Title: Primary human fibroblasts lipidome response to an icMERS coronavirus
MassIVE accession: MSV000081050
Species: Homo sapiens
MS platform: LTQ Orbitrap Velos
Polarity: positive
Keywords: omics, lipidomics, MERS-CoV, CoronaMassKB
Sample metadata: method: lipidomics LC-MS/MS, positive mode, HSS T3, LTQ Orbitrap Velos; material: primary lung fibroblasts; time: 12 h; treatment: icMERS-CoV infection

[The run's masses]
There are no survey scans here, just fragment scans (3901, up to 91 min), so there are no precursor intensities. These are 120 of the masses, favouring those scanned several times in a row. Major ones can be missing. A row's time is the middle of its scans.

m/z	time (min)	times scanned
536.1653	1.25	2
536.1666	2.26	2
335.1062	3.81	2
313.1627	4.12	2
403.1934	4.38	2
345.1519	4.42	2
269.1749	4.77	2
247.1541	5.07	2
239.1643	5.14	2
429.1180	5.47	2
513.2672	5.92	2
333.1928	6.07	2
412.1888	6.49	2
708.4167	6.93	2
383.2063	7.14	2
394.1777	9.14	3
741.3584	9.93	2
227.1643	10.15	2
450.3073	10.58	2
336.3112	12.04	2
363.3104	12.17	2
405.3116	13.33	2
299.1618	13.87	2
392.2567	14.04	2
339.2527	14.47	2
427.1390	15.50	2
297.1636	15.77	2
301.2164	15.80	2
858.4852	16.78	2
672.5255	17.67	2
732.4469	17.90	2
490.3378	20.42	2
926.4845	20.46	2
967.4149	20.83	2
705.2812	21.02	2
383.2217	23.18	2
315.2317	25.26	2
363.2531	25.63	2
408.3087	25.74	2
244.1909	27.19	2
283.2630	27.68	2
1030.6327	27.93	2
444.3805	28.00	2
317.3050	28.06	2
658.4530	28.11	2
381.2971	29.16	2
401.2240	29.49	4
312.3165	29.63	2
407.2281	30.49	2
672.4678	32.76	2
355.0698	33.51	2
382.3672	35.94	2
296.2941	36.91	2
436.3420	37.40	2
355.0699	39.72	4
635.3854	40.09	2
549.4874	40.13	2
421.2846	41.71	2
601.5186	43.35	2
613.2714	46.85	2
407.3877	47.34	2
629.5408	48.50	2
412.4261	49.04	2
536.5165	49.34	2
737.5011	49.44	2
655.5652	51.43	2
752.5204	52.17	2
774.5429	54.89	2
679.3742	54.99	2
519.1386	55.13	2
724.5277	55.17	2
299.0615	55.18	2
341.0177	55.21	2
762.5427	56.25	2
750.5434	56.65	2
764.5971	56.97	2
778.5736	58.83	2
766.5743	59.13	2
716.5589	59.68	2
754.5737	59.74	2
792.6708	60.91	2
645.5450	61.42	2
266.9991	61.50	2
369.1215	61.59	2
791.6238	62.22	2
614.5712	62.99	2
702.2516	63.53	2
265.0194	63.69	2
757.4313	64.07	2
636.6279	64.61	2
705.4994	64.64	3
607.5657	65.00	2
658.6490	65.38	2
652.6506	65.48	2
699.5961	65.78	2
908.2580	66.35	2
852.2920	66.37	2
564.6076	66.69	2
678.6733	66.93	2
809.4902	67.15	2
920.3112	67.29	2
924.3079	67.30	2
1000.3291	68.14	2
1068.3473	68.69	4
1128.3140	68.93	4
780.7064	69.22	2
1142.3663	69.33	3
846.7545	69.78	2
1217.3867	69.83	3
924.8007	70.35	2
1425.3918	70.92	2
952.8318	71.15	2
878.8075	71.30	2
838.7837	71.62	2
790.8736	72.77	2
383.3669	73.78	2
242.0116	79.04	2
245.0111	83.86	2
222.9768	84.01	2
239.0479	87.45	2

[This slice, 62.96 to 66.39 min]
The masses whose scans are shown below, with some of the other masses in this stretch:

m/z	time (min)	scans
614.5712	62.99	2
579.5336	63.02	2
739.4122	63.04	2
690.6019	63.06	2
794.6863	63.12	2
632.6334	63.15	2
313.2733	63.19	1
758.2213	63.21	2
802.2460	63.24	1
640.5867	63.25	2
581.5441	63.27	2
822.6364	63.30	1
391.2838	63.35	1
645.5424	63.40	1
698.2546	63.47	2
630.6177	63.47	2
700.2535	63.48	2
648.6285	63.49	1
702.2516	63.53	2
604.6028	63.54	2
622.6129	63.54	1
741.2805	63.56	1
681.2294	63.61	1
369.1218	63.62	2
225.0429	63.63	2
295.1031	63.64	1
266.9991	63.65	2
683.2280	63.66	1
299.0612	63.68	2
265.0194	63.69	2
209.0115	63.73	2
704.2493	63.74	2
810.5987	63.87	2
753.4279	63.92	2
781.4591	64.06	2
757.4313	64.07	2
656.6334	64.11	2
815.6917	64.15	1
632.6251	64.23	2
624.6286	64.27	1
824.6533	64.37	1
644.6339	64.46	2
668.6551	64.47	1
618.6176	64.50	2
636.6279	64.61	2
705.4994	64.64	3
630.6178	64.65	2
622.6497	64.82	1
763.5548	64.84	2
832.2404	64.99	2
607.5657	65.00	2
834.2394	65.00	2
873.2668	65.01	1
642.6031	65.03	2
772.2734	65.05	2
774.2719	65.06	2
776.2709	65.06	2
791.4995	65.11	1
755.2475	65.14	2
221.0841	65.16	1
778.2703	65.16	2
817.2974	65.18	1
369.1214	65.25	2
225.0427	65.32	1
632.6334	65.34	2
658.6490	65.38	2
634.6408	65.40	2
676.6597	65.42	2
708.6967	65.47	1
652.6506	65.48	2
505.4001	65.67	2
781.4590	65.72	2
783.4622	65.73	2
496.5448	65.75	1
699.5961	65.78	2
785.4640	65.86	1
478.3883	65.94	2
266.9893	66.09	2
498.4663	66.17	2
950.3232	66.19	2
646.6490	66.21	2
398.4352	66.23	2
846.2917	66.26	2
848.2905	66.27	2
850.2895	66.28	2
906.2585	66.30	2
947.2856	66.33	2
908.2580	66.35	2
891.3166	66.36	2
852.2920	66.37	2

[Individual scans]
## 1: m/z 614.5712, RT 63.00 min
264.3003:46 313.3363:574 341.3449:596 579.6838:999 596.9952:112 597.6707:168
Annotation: Composition C37H76NO5+; not identified further. This scan alone may not settle the call. Much of the strong signal is not assigned to this ion.

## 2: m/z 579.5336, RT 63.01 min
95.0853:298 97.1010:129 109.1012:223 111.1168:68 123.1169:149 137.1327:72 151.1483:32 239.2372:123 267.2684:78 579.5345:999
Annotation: Best ion formula, uncertain: C37H71O4+.
Peak formulas, by exact mass:
m/z 579.5345 C37H71O4+ precursor
m/z 267.2684 C18H35O+
m/z 239.2372 C16H31O+
m/z 151.1483 C11H19+
m/z 137.1327 C10H17+
m/z 123.1169 C9H15+
m/z 111.1168 C8H15+
m/z 109.1012 C8H13+
m/z 97.1010 C7H13+
m/z 95.0853 C7H11+

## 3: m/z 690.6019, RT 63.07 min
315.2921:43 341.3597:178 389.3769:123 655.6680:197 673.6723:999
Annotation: Reads as inorganic or metal-containing ion. (p = 0.80)

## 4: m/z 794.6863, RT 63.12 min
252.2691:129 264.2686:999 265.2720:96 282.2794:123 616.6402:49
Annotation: C48H92NO7+; most likely C48H93NO8 as [M+H-H2O]+. No structure assigned. (p = 0.99).
Peak formulas, by exact mass:
m/z 616.6402 C42H82NO+ loss of C6H10O6
m/z 282.2794 C18H36NO+
m/z 264.2686 C18H34N+
m/z 252.2691 C17H34N+

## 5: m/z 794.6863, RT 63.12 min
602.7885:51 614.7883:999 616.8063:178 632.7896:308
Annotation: Best ion formula, uncertain: C48H92NO7+. This scan alone may not settle the call. Much of the strong signal is not assigned to this ion.

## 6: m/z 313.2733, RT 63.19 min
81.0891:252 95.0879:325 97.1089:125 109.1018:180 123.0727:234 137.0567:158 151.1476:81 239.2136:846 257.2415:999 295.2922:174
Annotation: Best ion formula, uncertain: C19H37O3+. Much of the strong signal is not assigned to this ion.

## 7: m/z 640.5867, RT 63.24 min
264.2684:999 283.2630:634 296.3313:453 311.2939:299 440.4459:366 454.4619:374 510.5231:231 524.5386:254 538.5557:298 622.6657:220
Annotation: Composition C39H78NO5+; not identified further. (p = 0.97).
Peak formulas, by exact mass:
m/z 538.5557 C35H72NO2+ loss of C4H6O3
m/z 524.5386 C34H70NO2+ loss of C5H8O3
m/z 510.5231 C33H68NO2+ loss of C6H10O3
m/z 454.4619 C29H60NO2+ loss of C10H18O3
m/z 440.4459 C28H58NO2+
m/z 311.2939 C20H39O2+
m/z 296.3313 C20H42N+
m/z 283.2630 C18H35O2+
m/z 264.2684 C18H34N+

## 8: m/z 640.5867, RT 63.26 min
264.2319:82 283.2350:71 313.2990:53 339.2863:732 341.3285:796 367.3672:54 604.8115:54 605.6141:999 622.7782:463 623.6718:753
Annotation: Best ion formula, uncertain: C39H78NO5+. Much of the strong signal is not assigned to this ion.

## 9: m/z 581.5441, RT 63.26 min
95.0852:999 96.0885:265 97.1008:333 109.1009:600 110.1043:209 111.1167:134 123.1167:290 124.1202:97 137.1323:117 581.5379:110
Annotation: Small ions: 137.1323 C10H17+, 123.1167 C9H15+, 111.1167 C8H15+, 109.1009 C8H13+, 97.1008 C7H13+, 95.0852 C7H11+. Tentative formulas, best first: C36H73N2OS+ 0.22. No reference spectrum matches.

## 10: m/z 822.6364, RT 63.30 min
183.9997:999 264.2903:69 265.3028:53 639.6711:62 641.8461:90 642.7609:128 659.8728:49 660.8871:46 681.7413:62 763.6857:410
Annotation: A weak lead: PC 40:3, C48H90NO8P, [M+H-H2O]+. (p = 0.51).
Peak formulas, by exact mass:
m/z 183.9997 C3H7NO6P+

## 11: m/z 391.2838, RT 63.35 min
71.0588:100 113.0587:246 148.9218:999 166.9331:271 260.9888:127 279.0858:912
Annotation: Best ion formula, uncertain: C24H39O4+. This scan alone may not settle the call. Much of the strong signal is not assigned to this ion.

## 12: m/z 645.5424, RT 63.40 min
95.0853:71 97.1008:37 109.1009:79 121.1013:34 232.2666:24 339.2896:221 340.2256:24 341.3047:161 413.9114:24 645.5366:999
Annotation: Small ions: 121.1013 C9H13+, 109.1009 C8H13+, 97.1008 C7H13+, 95.0853 C7H11+. Tentative formulas, best first: C41H73O5+ 0.23; C39H74NaO5+ 0.17. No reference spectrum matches.

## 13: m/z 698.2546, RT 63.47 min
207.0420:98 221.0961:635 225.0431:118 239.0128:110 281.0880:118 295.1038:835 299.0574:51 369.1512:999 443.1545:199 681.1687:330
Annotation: Reads as siloxane background ion. This scan alone may not settle the call. (p = 0.93)

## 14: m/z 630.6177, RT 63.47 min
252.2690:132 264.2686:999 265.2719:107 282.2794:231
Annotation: Fragments are those of a ceramide. Mass fits Cer 18:1;O2/24:1, C42H81NO3, as [M+H-H2O]+.
Peak formulas, by exact mass:
m/z 282.2794 C18H36NO+
m/z 264.2686 C18H34N+
m/z 252.2690 C17H34N+

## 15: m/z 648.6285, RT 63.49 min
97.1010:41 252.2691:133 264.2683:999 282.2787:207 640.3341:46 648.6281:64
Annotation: Level 3: Cer 18:1;O2/24:1 | C42H81NO3 | [M+H]+.
Peak formulas, by exact mass:
m/z 648.6281 C42H82NO3+ precursor
m/z 282.2787 C18H36NO+
m/z 264.2683 C18H34N+
m/z 252.2691 C17H34N+
m/z 97.1010 C7H13+

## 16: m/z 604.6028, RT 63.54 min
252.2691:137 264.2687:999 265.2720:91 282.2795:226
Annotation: Lipid: Cer 18:1;O2/22:0 (C40H79NO3, [M+H-H2O]+). Double-bond positions are not determined.
Peak formulas, by exact mass:
m/z 282.2795 C18H36NO+
m/z 264.2687 C18H34N+
m/z 252.2691 C17H34N+

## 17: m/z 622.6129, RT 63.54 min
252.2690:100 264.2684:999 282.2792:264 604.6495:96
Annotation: Lipid: Cer 18:1;O2/22:0 (C40H79NO3, [M+H]+). Double-bond positions are not determined.
Peak formulas, by exact mass:
m/z 282.2792 C18H36NO+
m/z 264.2684 C18H34N+
m/z 252.2690 C17H34N+

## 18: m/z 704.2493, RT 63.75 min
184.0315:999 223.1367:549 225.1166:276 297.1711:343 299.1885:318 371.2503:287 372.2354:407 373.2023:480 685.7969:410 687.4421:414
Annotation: Formula: undetermined. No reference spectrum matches.

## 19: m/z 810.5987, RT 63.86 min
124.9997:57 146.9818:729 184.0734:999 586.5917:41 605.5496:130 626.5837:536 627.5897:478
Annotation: C46H85NO8P+; most likely C46H84NO8P as [M+H]+. No structure assigned. (p = 0.95). Class: Glycerophospholipids.
Peak formulas, by exact mass:
m/z 627.5897 C39H79O5+ loss of C7H6NO3P
m/z 605.5496 C39H73O4+
m/z 586.5917 C40H76NO+
m/z 184.0734 C5H15NO4P+
m/z 124.9997 C2H6O4P+

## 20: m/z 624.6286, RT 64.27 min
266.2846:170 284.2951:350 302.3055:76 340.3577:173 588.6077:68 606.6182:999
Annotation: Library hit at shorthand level: Cer 40:0;O2 | C40H81NO3 | [M+H]+. Only the total of carbons and double bonds is known.
Peak formulas, by exact mass:
m/z 606.6182 C40H80NO2+ loss of H2O
m/z 588.6077 C40H78NO+ loss of 2 H2O
m/z 340.3577 C22H46NO+
m/z 302.3055 C18H40NO2+
m/z 284.2951 C18H38NO+
m/z 266.2846 C18H36N+

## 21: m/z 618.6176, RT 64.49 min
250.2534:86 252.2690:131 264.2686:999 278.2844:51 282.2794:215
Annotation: Level 3: Cer 18:1;O2/23:0 | C41H81NO3 | [M+H-H2O]+.
Peak formulas, by exact mass:
m/z 282.2794 C18H36NO+
m/z 278.2844 C19H36N+
m/z 264.2686 C18H34N+
m/z 252.2690 C17H34N+
m/z 250.2534 C17H32N+

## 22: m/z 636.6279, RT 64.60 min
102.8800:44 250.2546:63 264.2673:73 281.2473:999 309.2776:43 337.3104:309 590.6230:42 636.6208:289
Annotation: Composition C41H82NO3+; not identified further. (p = 0.94).
Peak formulas, by exact mass:
m/z 590.6230 C40H80NO+ loss of CH2O2
m/z 337.3104 C22H41O2+
m/z 309.2776 C20H37O2+
m/z 281.2473 C18H33O2+

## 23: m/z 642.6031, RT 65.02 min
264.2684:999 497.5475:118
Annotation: Best ion formula, uncertain: C39H80NO5+. This scan alone may not settle the call. (p = 0.87).
Peak formulas, by exact mass:
m/z 264.2684 C18H34N+

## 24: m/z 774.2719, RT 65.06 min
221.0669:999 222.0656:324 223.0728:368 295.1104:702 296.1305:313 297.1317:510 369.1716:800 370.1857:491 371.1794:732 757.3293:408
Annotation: Reads as siloxane background ion. This scan alone may not settle the call. (p = 0.93)

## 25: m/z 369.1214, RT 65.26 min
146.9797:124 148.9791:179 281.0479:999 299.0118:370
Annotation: Reads as siloxane background ion. This scan alone may not settle the call. (p = 0.93)

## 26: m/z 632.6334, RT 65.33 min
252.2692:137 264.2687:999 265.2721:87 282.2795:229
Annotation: ceramide; Cer 18:1;O2/24:0; C42H83NO3; [M+H-H2O]+. Double-bond positions are not determined.
Peak formulas, by exact mass:
m/z 282.2795 C18H36NO+
m/z 264.2687 C18H34N+
m/z 252.2692 C17H34N+

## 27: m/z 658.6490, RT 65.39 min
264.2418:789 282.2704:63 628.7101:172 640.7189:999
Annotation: Composition C44H84NO2+; not identified further. This scan alone may not settle the call. Much of the strong signal is not assigned to this ion.

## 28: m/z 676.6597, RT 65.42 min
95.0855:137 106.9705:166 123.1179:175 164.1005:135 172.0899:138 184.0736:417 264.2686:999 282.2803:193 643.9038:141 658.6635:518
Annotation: Level 3: Cer 18:1;O2/26:1 | C44H85NO3 | [M+H]+. Double-bond positions are not determined.
Peak formulas, by exact mass:
m/z 264.2686 C18H34N+
m/z 95.0855 C7H11+

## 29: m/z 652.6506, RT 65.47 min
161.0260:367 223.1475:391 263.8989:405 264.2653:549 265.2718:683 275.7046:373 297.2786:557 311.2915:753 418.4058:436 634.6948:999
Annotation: Best ion formula, uncertain: C42H84NO3+. What was isolated is the M+2 isotope of that ion.

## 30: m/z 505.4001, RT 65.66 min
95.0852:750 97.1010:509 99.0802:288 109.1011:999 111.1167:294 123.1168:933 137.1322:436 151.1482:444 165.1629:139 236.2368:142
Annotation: Tentative formulas, best first: C30H53N2O4+ 0.86. If right, neutral C30H52N2O4, [M+H]+. Under C30H53N2O4+: fragment formulas: 236.2368 C16H30N+, 165.1629 C12H21+, 151.1482 C11H19+, 137.1322 C10H17+, 123.1168 C9H15+, 111.1167 C8H15+, 109.1011 C8H13+, 99.0802 C6H11O+, 97.1010 C7H13+, 95.0852 C7H11+. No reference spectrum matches.

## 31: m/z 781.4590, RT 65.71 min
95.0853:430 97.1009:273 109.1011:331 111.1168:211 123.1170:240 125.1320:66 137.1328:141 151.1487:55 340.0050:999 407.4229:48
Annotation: Small ions: 151.1487 C11H19+, 137.1328 C10H17+, 125.1320 C9H17+, 123.1170 C9H15+, 111.1168 C8H15+, 109.1011 C8H13+, 97.1009 C7H13+, 95.0853 C7H11+. Formula: undetermined. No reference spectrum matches.

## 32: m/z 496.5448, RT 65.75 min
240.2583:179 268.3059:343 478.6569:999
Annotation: Best ion formula, uncertain: C33H70NO+.

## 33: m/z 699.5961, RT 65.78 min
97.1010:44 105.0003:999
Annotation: Tentative formulas, best first: C42H83O5S+ 0.10. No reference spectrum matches.

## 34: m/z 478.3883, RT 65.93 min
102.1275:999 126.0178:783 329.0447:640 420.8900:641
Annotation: Composition C29H52NO4+; not identified further. (p = 0.92).
Peak formulas, by exact mass:
m/z 126.0178 C5H4NO3+
m/z 102.1275 C6H16N+

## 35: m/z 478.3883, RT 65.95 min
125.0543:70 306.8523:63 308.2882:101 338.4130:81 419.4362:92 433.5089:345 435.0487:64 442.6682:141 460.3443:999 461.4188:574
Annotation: Composition C29H52NO4+; not identified further. This scan alone may not settle the call.

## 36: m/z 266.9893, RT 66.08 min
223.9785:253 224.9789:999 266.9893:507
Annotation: Reads as inorganic or metal-containing ion. (p = 0.80)

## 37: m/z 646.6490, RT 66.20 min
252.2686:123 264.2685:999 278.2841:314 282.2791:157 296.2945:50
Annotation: Fragments are those of a ceramide. Mass fits Cer 43:1;O2, C43H85NO3, as [M+H-H2O]+.
Peak formulas, by exact mass:
m/z 296.2945 C19H38NO+
m/z 282.2791 C18H36NO+
m/z 278.2841 C19H36N+
m/z 264.2685 C18H34N+
m/z 252.2686 C17H34N+

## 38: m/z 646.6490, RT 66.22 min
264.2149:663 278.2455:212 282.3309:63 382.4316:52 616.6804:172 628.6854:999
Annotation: Composition C43H84NO2+; not identified further. This scan alone may not settle the call. Much of the strong signal is not assigned to this ion.

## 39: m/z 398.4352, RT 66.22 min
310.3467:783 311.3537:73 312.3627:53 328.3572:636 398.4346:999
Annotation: Composition C26H56NO+; not identified further. (p = 0.99).
Peak formulas, by exact mass:
m/z 398.4346 C26H56NO+ precursor
m/z 328.3572 C21H46NO+ loss of C5H10
m/z 312.3627 C21H46N+ loss of C5H10O
m/z 310.3467 C21H44N+ loss of C5H12O

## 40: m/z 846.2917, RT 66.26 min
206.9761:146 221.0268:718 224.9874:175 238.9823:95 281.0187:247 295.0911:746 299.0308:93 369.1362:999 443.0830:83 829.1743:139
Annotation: Reads as siloxane background ion. This scan alone may not settle the call. (p = 0.93)

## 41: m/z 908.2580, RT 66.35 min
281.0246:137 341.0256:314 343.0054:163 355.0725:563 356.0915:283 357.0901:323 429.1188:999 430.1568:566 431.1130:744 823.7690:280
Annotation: Reads as siloxane background ion. This scan alone may not settle the call. (p = 0.93)

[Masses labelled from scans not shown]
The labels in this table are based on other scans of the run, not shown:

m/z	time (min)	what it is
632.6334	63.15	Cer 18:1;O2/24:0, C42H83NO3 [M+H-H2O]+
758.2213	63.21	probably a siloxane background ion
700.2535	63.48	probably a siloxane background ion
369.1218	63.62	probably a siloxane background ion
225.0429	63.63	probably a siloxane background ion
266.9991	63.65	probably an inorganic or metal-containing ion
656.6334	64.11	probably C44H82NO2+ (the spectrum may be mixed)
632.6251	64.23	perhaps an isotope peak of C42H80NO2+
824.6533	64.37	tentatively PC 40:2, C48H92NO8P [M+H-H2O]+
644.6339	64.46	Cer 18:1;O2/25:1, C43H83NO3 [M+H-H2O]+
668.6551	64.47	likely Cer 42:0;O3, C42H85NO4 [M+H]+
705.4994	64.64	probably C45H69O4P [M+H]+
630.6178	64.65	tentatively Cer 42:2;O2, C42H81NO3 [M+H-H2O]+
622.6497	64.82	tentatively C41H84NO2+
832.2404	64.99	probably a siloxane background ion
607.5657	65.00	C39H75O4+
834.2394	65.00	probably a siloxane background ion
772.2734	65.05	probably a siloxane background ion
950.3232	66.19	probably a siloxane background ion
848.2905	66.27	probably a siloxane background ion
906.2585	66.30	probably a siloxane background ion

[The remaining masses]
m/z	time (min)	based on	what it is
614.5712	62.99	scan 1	probably C37H76NO5+ (the spectrum may be mixed)
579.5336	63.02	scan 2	tentatively C37H71O4+
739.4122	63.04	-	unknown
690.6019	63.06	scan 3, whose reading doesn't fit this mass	unknown
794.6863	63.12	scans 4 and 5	probably C48H93NO8 [M+H-H2O]+
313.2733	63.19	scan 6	tentatively C19H37O3+ (the spectrum may be mixed)
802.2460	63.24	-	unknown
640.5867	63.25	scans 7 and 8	C39H78NO5+
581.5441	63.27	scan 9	unknown
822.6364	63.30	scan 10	tentatively PC 40:3, C48H90NO8P [M+H-H2O]+
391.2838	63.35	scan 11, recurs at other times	tentatively C24H39O4+ (the spectrum may be mixed) (perhaps background, or a peak's tail)
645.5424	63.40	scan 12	unknown
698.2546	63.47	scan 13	probably a siloxane background ion
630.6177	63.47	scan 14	Cer 18:1;O2/24:1, C42H81NO3 [M+H-H2O]+
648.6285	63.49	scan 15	Cer 18:1;O2/24:1, C42H81NO3 [M+H]+
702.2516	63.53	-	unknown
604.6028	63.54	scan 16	Cer 18:1;O2/22:0, C40H79NO3 [M+H-H2O]+
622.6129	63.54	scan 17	Cer 18:1;O2/22:0, C40H79NO3 [M+H]+
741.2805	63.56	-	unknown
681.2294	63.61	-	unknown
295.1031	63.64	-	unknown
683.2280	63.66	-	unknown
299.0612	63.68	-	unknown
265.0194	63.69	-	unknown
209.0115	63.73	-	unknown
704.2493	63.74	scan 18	unknown
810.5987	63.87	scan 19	probably C46H84NO8P [M+H]+
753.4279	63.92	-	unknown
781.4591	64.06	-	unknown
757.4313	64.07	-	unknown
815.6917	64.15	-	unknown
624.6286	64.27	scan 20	putatively Cer 40:0;O2, C40H81NO3 [M+H]+
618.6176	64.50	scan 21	Cer 18:1;O2/23:0, C41H81NO3 [M+H-H2O]+
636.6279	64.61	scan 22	C41H82NO3+
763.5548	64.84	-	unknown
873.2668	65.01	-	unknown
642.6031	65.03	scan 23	tentatively C39H80NO5+
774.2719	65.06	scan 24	probably a siloxane background ion
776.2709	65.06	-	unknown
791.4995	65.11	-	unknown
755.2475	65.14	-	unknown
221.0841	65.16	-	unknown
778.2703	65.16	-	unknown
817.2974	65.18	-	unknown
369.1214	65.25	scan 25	probably a siloxane background ion
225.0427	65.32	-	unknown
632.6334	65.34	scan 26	Cer 18:1;O2/24:0, C42H83NO3 [M+H-H2O]+
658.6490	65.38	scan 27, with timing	probably [M+H-H2O]+ of the molecule that gives 676.6597 (Cer 18:1;O2/26:1)
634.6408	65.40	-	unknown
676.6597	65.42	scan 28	Cer 18:1;O2/26:1, C44H85NO3 [M+H]+
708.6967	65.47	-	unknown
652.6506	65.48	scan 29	perhaps an isotope peak of C42H84NO3+
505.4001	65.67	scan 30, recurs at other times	unknown (perhaps background, or a peak's tail)
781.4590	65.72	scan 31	unknown
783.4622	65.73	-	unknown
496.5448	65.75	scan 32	tentatively C33H70NO+
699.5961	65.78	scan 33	unknown
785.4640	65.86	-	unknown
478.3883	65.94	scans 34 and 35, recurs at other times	C29H52NO4+ (perhaps background, or a peak's tail)
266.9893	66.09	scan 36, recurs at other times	probably an inorganic or metal-containing ion (perhaps background, or a peak's tail)
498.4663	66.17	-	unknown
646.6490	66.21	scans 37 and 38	Cer 43:1;O2, C43H85NO3 [M+H-H2O]+
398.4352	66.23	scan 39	C26H56NO+
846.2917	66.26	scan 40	probably a siloxane background ion
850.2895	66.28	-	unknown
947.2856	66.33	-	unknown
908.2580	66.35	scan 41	probably a siloxane background ion
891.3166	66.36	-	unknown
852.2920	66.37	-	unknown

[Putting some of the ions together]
- At 65.42 min, 2 masses probably come from one molecule, Cer 18:1;O2/26:1 (C44H85NO3): 676.6597 [M+H]+ and 658.6490 [M+H-H2O]+.